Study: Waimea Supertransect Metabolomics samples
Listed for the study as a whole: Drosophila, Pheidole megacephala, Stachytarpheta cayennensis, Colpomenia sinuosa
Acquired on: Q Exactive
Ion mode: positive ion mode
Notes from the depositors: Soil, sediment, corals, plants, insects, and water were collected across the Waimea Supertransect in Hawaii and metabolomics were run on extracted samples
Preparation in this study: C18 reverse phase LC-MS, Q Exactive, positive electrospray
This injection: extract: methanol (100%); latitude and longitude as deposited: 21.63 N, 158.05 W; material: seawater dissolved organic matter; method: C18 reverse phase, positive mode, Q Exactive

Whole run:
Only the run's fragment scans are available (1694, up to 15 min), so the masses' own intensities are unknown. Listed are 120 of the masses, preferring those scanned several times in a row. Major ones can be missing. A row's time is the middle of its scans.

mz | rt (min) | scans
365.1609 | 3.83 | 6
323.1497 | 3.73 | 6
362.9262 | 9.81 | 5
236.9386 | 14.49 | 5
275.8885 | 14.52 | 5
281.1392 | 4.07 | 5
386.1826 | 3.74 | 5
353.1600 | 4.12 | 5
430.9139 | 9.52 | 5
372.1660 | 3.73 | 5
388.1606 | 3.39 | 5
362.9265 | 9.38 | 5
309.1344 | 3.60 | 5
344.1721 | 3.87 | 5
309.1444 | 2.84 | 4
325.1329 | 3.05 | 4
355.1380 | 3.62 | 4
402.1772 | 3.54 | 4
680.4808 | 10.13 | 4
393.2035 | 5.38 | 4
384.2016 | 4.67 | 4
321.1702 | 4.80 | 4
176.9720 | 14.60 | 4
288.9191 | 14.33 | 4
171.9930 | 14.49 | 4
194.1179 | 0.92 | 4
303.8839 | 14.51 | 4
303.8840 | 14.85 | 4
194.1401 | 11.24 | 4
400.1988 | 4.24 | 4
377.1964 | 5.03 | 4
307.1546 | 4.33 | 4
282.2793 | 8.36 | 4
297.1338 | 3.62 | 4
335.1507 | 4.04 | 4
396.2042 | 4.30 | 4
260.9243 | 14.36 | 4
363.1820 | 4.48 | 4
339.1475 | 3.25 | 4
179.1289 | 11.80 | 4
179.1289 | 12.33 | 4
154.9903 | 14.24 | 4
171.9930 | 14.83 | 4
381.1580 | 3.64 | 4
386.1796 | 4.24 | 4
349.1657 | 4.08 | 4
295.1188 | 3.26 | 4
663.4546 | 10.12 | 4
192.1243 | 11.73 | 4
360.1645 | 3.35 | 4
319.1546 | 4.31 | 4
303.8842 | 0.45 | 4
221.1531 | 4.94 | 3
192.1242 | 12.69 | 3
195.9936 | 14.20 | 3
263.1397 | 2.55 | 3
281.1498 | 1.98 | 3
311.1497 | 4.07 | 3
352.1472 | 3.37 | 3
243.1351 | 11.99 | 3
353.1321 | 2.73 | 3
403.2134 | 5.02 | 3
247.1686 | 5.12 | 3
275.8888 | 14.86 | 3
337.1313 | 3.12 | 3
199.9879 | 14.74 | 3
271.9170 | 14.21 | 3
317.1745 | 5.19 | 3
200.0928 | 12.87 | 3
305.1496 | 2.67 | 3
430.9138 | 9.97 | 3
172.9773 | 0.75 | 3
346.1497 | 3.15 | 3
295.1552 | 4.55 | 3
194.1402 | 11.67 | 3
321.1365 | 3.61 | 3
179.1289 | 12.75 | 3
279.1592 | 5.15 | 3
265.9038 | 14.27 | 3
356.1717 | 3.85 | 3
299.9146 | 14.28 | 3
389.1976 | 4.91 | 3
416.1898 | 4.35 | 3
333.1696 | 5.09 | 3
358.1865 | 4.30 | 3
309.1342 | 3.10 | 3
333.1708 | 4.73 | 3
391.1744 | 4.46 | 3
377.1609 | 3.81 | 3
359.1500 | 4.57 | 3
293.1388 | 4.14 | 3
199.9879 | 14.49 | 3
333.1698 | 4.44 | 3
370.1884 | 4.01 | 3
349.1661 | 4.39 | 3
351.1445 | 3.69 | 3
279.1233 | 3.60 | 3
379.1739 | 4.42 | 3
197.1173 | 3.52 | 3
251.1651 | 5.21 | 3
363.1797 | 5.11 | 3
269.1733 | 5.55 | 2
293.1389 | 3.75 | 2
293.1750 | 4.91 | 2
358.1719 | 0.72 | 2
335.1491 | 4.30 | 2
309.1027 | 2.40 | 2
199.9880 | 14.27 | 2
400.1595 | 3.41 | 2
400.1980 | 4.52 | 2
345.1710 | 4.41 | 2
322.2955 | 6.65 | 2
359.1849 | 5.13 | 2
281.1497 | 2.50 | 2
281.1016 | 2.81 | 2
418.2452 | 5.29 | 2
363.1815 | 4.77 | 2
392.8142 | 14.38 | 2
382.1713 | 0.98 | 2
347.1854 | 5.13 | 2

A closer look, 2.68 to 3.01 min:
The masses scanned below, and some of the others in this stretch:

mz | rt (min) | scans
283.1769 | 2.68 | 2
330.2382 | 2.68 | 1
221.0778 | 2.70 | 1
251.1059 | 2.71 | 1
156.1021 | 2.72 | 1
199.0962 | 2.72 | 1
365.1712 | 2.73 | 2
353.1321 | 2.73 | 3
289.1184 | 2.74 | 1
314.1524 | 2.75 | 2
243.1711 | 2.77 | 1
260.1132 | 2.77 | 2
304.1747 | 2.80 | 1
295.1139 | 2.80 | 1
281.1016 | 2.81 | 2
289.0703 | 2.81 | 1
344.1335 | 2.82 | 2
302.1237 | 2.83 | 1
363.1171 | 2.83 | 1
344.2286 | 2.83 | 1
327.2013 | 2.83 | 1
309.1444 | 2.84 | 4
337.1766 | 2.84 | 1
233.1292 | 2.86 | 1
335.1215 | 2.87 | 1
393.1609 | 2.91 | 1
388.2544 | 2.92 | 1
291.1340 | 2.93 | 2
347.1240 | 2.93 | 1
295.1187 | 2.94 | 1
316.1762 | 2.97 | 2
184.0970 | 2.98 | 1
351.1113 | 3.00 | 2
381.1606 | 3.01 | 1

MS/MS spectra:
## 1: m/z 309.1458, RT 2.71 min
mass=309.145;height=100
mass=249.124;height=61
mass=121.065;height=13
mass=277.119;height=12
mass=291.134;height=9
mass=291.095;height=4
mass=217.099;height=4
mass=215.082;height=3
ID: Likely formula C15H20N2O5 ([M+H]+, ion C15H21N2O5+). Confidence 0.70.
Annotated peaks: 121.065 = C8H9O+; 215.082 = C12H11N2O2+; 217.099 = C12H13N2O2+; 249.124 = C13H17N2O3+; 277.119 = C14H17N2O4+; 291.134 = C15H19N2O4+; 309.145 = C15H21N2O5+ precursor

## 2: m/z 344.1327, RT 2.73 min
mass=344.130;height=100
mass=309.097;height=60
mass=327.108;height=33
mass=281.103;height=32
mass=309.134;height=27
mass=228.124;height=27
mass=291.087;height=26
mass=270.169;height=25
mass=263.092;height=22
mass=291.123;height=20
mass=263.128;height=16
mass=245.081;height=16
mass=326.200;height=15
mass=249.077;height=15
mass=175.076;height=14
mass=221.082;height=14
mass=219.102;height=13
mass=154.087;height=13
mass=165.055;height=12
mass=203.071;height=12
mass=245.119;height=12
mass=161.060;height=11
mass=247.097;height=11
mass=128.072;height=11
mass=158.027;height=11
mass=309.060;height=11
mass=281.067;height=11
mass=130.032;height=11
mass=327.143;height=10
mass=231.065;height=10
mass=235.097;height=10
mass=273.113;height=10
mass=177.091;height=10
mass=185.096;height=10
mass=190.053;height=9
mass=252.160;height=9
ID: Mass differences fit NH3 to 327.108, H2O + NH3 to 309.097. Fragments with one fitting formula: 128.072 C6H10NO2+. Candidate ion formulas, none certain: C15H22NO8+, score 0.28. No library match.

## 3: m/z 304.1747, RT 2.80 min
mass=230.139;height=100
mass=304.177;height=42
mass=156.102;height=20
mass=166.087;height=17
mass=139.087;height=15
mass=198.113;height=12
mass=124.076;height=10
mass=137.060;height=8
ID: Likely formula C14H25NO6 ([M+H]+, ion C14H26NO6+). Confidence 0.89.
Annotated peaks: 124.076 = C7H10NO+; 137.060 = C8H9O2+; 156.102 = C8H14NO2+; 166.087 = C9H12NO2+; 198.113 = C10H16NO3+; 230.139 = C11H20NO4+; 304.177 = C14H26NO6+ precursor

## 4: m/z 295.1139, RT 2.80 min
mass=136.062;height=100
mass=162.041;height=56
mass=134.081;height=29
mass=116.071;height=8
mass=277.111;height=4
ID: Likely formula C11H14N6O4 ([M+H]+, ion C11H15N6O4+). Confidence 0.96.
Annotated peaks: 116.071 = C5H10NO2+; 134.081 = C5H12NO3+; 136.062 = C5H6N5+; 162.041 = C6H4N5O+
Candidates for C11H14N6O4 [M+H]+, with the chance of each: COC(=O)C(NC(=O)Nc1ncnc2nc[nH]c12)C(C)O (in silico) (21%); not listed (79%)

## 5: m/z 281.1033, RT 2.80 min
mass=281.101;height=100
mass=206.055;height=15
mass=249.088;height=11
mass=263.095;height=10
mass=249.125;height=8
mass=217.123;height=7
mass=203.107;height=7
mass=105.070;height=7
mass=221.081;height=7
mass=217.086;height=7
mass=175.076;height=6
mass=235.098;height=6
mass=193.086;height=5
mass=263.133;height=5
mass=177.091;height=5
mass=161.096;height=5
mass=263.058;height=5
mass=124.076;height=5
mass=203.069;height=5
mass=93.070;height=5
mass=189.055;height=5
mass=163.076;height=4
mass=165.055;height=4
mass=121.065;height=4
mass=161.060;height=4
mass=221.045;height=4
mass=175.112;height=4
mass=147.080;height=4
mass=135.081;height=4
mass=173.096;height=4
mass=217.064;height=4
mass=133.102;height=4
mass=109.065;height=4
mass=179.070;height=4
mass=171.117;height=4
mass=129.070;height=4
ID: Mass differences fit H2O to 263.095, CH2O2 to 235.098, C6H8O6 to 105.070. Fragments with one fitting formula: 133.102 C10H13+, 129.070 C10H9+, 109.065 C7H9O+, 105.070 C8H9+, 93.070 C7H9+. No confident formula. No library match.

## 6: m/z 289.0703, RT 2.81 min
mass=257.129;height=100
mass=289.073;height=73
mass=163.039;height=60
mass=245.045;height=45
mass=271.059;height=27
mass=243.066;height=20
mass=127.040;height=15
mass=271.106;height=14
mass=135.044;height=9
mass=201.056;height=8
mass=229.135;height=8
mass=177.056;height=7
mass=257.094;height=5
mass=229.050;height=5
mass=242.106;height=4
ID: Likely formula C15H12O6 ([M+H]+, ion C15H13O6+).

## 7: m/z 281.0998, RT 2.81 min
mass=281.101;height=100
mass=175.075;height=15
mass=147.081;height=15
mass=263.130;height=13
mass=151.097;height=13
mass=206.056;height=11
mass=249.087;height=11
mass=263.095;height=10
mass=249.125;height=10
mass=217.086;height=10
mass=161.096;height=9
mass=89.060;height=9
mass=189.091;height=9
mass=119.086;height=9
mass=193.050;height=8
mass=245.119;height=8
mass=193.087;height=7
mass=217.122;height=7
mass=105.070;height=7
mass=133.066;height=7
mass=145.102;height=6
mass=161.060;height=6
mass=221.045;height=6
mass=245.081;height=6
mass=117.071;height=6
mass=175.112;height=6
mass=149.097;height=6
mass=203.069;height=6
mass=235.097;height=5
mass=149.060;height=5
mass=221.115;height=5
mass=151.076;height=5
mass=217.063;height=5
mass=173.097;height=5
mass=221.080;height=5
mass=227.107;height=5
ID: Tentative composition C12H18NaO6+. Confidence 0.54.
Annotated peaks: 89.060 = C4H9O2+; 105.070 = C8H9+; 117.071 = C9H9+; 119.086 = C9H11+; 133.066 = C9H9O+; 145.102 = C11H13+; 147.081 = C10H11O+; 149.060 = C9H9O2+; 149.097 = C10H13O+; 151.076 = C9H11O2+; 151.097 = C6H15O4+; 161.060 = C10H9O2+; 161.096 = C11H13O+; 189.091 = C12H13O2+; 193.050 = C10H9O4+; 193.087 = C11H13O3+; 203.069 = C10H12NaO3+; 206.056 = C9H11NaO4+•; 221.080 = C10H14NaO4+; 281.101 = C12H18NaO6+ precursor

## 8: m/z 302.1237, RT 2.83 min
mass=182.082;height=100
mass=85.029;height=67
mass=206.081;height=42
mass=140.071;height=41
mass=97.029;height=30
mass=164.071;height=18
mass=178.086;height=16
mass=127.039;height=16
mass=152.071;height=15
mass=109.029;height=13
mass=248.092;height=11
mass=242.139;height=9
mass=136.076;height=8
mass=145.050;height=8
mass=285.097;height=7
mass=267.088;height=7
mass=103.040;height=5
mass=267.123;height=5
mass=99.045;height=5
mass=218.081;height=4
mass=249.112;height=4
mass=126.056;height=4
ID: The ion is C13H20NO7+. Confidence 0.99.
Annotated peaks: 85.029 = C4H5O2+; 97.029 = C5H5O2+; 99.045 = C5H7O2+; 103.040 = C4H7O3+; 109.029 = C6H5O2+; 126.056 = C6H8NO2+; 127.039 = C6H7O3+; 136.076 = C8H10NO+; 140.071 = C7H10NO2+; 145.050 = C6H9O4+; 152.071 = C8H10NO2+; 164.071 = C9H10NO2+; 178.086 = C10H12NO2+; 182.082 = C9H12NO3+; 206.081 = C11H12NO3+; 218.081 = C12H12NO3+; 248.092 = C13H14NO4+; 267.088 = C13H15O6+; 285.097 = C13H17O7+

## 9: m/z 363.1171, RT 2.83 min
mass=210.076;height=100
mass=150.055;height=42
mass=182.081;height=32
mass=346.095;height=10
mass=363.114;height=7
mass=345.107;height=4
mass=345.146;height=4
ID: Candidate ion formulas, none certain: C18H20FN2O3S+, score 0.70; C17H19N2O7+, score 0.14. If right, neutral C18H19FN2O3S, [M+H]+. Assuming C18H20FN2O3S+: fragment formulas: 345.107 C18H18FN2O2S+, 210.076 C11H13FNS+, 182.081 C9H12NO3+, 150.055 C8H8NO2+. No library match.

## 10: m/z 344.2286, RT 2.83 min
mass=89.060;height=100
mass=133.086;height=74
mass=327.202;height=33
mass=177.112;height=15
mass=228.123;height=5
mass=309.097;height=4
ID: [M+NH4]+ of C14H30O8: heptaethylene glycol, OCCOCCOCCOCCOCCOCCOCCO. Confidence 0.95. Likely class: Organooxygen compounds.
Annotated peaks: 89.060 = C4H9O2+; 133.086 = C6H13O3+; 177.112 = C8H17O4+; 228.123 = C11H18NO4+; 327.202 = C14H31O8+
Candidates for C14H30O8 [M+NH4]+, with the chance of each: heptaethylene glycol, OCCOCCOCCOCCOCCOCCOCCO (95%); not listed (5%)

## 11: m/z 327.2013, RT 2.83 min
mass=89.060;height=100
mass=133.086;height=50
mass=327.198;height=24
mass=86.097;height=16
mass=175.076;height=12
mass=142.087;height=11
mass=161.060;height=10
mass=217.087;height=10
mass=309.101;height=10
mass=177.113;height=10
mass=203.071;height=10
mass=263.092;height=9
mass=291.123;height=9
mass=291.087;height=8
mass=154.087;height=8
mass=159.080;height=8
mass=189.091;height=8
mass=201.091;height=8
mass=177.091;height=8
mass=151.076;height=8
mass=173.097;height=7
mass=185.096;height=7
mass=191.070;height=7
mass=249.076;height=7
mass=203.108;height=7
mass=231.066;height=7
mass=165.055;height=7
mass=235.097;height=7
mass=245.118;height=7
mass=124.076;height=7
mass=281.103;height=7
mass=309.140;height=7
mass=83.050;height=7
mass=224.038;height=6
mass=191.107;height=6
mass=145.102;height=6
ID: Elutes with scan 10, and together they fit one molecule, C14H30O8, as [M+NH4]+ there and [M+H]+ here. From this scan alone: Fragments with one fitting formula: 89.060 C4H9O2+, 86.097 C5H12N+, 83.050 C5H7O+. Often a marker: 89.060 (polyethylene glycol unit), 86.097 (leucine or isoleucine immonium); isomers are possible. No confident formula. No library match.

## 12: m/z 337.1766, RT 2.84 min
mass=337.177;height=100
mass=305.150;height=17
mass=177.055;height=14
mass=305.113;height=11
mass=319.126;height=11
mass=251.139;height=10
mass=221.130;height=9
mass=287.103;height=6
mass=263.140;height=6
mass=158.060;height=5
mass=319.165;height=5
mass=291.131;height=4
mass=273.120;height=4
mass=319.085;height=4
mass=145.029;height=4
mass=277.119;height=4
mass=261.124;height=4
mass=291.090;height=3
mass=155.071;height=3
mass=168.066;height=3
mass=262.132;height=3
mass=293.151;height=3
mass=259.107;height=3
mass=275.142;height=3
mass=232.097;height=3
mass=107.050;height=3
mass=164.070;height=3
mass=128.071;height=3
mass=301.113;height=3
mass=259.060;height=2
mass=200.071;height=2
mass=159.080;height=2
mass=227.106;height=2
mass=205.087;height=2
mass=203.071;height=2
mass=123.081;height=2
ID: The ion is C17H25N2O5+. This scan alone may not settle the call. Confidence 0.92.
Annotated peaks: 107.050 = C7H7O+; 123.081 = C8H11O+; 128.071 = C6H10NO2+; 145.029 = C9H5O2+; 155.071 = C8H11O3+; 158.060 = C10H8NO+; 159.080 = C11H11O+; 164.070 = C9H10NO2+; 168.066 = C8H10NO3+; 177.055 = C10H9O3+; 203.071 = C12H11O3+; 205.087 = C12H13O3+; 221.130 = C12H17N2O2+; 232.097 = C13H14NO3+; 251.139 = C13H19N2O3+; 261.124 = C14H17N2O3+; 262.132 = C14H18N2O3+•; 263.140 = C14H19N2O3+; 275.142 = C15H19N2O3+; 277.119 = C14H17N2O4+; 293.151 = C15H21N2O4+; 305.150 = C16H21N2O4+; 319.165 = C17H23N2O4+; 337.177 = C17H25N2O5+ precursor

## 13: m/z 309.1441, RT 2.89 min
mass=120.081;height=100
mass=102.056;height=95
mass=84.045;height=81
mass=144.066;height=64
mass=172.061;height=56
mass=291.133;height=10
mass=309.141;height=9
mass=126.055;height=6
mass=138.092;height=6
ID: Likely formula C15H20N2O5 ([M+H]+, ion C15H21N2O5+). Confidence 0.89.
Annotated peaks: 84.045 = C4H6NO+; 102.056 = C4H8NO2+; 120.081 = C8H10N+; 126.055 = C6H8NO2+; 138.092 = C8H12NO+; 144.066 = C6H10NO3+; 172.061 = C7H10NO4+
Candidates for C15H20N2O5 [M+H]+, with the chance of each: CC(=O)NC(CCC(=O)O)C(=O)NCC(O)c1ccccc1 (in silico) (11%); COC(=O)C(Cc1ccccc1)NC(=O)C(N)CCC(=O)O (9%); not listed (80%)

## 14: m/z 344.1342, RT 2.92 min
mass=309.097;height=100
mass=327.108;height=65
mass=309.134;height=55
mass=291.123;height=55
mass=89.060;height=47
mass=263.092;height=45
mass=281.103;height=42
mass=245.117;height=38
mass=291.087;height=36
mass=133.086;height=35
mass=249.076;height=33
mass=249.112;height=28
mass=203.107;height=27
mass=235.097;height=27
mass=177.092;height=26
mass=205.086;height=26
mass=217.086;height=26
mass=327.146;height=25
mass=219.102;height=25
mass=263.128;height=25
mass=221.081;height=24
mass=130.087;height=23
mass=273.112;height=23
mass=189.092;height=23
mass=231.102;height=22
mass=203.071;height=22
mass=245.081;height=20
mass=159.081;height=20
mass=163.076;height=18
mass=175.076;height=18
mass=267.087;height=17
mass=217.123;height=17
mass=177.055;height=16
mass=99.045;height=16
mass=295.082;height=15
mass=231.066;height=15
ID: The ion is C15H22NO8+. Confidence 1.00.
Annotated peaks: 89.060 = C4H9O2+; 99.045 = C5H7O2+; 133.086 = C6H13O3+; 159.081 = C11H11O+; 163.076 = C10H11O2+; 175.076 = C11H11O2+; 177.055 = C10H9O3+; 177.092 = C11H13O2+; 189.092 = C12H13O2+; 203.071 = C12H11O3+; 203.107 = C13H15O2+; 205.086 = C12H13O3+; 217.086 = C13H13O3+; 217.123 = C14H17O2+; 219.102 = C13H15O3+; 221.081 = C12H13O4+; 231.066 = C13H11O4+; 231.102 = C14H15O3+; 235.097 = C13H15O4+; 245.081 = C14H13O4+; 249.076 = C13H13O5+; 249.112 = C14H17O4+; 263.092 = C14H15O5+; 267.087 = C13H15O6+; 281.103 = C14H17O6+; 291.087 = C15H15O6+; 295.082 = C14H15O7+; 309.097 = C15H17O7+; 327.108 = C15H19O8+

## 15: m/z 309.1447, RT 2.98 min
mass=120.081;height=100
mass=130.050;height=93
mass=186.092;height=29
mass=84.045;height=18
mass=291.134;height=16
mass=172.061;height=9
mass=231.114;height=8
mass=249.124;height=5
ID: Likely formula C15H20N2O5 ([M+H]+, ion C15H21N2O5+). This scan alone may not settle the call. Confidence 0.71.
Annotated peaks: 84.045 = C4H6NO+; 120.081 = C8H10N+; 130.050 = C5H8NO3+; 172.061 = C7H10NO4+; 186.092 = C12H12NO+; 231.114 = C13H15N2O2+; 249.124 = C13H17N2O3+; 291.134 = C15H19N2O4+

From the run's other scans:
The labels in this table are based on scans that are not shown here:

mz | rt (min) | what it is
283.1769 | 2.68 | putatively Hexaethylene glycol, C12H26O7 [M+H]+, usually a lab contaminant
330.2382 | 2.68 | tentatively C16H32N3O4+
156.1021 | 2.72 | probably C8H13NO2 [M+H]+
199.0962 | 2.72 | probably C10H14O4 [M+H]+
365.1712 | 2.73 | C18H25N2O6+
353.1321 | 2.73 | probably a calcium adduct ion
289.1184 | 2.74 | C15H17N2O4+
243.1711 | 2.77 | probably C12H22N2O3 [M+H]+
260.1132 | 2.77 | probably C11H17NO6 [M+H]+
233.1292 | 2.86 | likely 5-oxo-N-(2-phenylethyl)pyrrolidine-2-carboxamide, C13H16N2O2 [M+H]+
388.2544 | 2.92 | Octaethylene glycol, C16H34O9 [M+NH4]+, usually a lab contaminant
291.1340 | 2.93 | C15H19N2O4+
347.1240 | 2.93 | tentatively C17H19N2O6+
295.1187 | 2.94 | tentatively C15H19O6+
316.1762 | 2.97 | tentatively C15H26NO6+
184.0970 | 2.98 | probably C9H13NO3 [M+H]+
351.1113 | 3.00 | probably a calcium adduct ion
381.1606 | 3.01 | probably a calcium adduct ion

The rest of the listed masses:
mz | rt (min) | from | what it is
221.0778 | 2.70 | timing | probably [M+Na]+ of the molecule that gives 199.0962 (C10H14O4)
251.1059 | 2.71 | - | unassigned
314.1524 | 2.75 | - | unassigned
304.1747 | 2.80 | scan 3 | probably C14H25NO6 [M+H]+
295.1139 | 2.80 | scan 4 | probably C11H14N6O4 [M+H]+
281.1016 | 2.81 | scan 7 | tentatively C12H18NaO6+
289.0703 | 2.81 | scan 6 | probably C15H12O6 [M+H]+
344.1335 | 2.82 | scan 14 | C15H22NO8+
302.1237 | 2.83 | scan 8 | C13H20NO7+
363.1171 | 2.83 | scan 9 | unassigned
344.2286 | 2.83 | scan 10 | heptaethylene glycol, C14H30O8 [M+NH4]+, usually a lab contaminant
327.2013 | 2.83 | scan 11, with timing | probably [M+H]+ of the molecule that gives 344.2286 (heptaethylene glycol), usually a lab contaminant
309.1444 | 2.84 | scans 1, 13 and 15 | probably C15H20N2O5 [M+H]+
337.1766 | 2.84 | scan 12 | probably C17H25N2O5+
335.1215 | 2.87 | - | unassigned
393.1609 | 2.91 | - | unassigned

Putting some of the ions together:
- At 2.72 min, 2 masses probably come from one molecule, C10H14O4: 199.0962 [M+H]+ and 221.0778 [M+Na]+.
- At 2.83 min, 2 masses probably come from one molecule, heptaethylene glycol (C14H30O8), usually a lab contaminant: 344.2286 [M+NH4]+ and 327.2013 [M+H]+.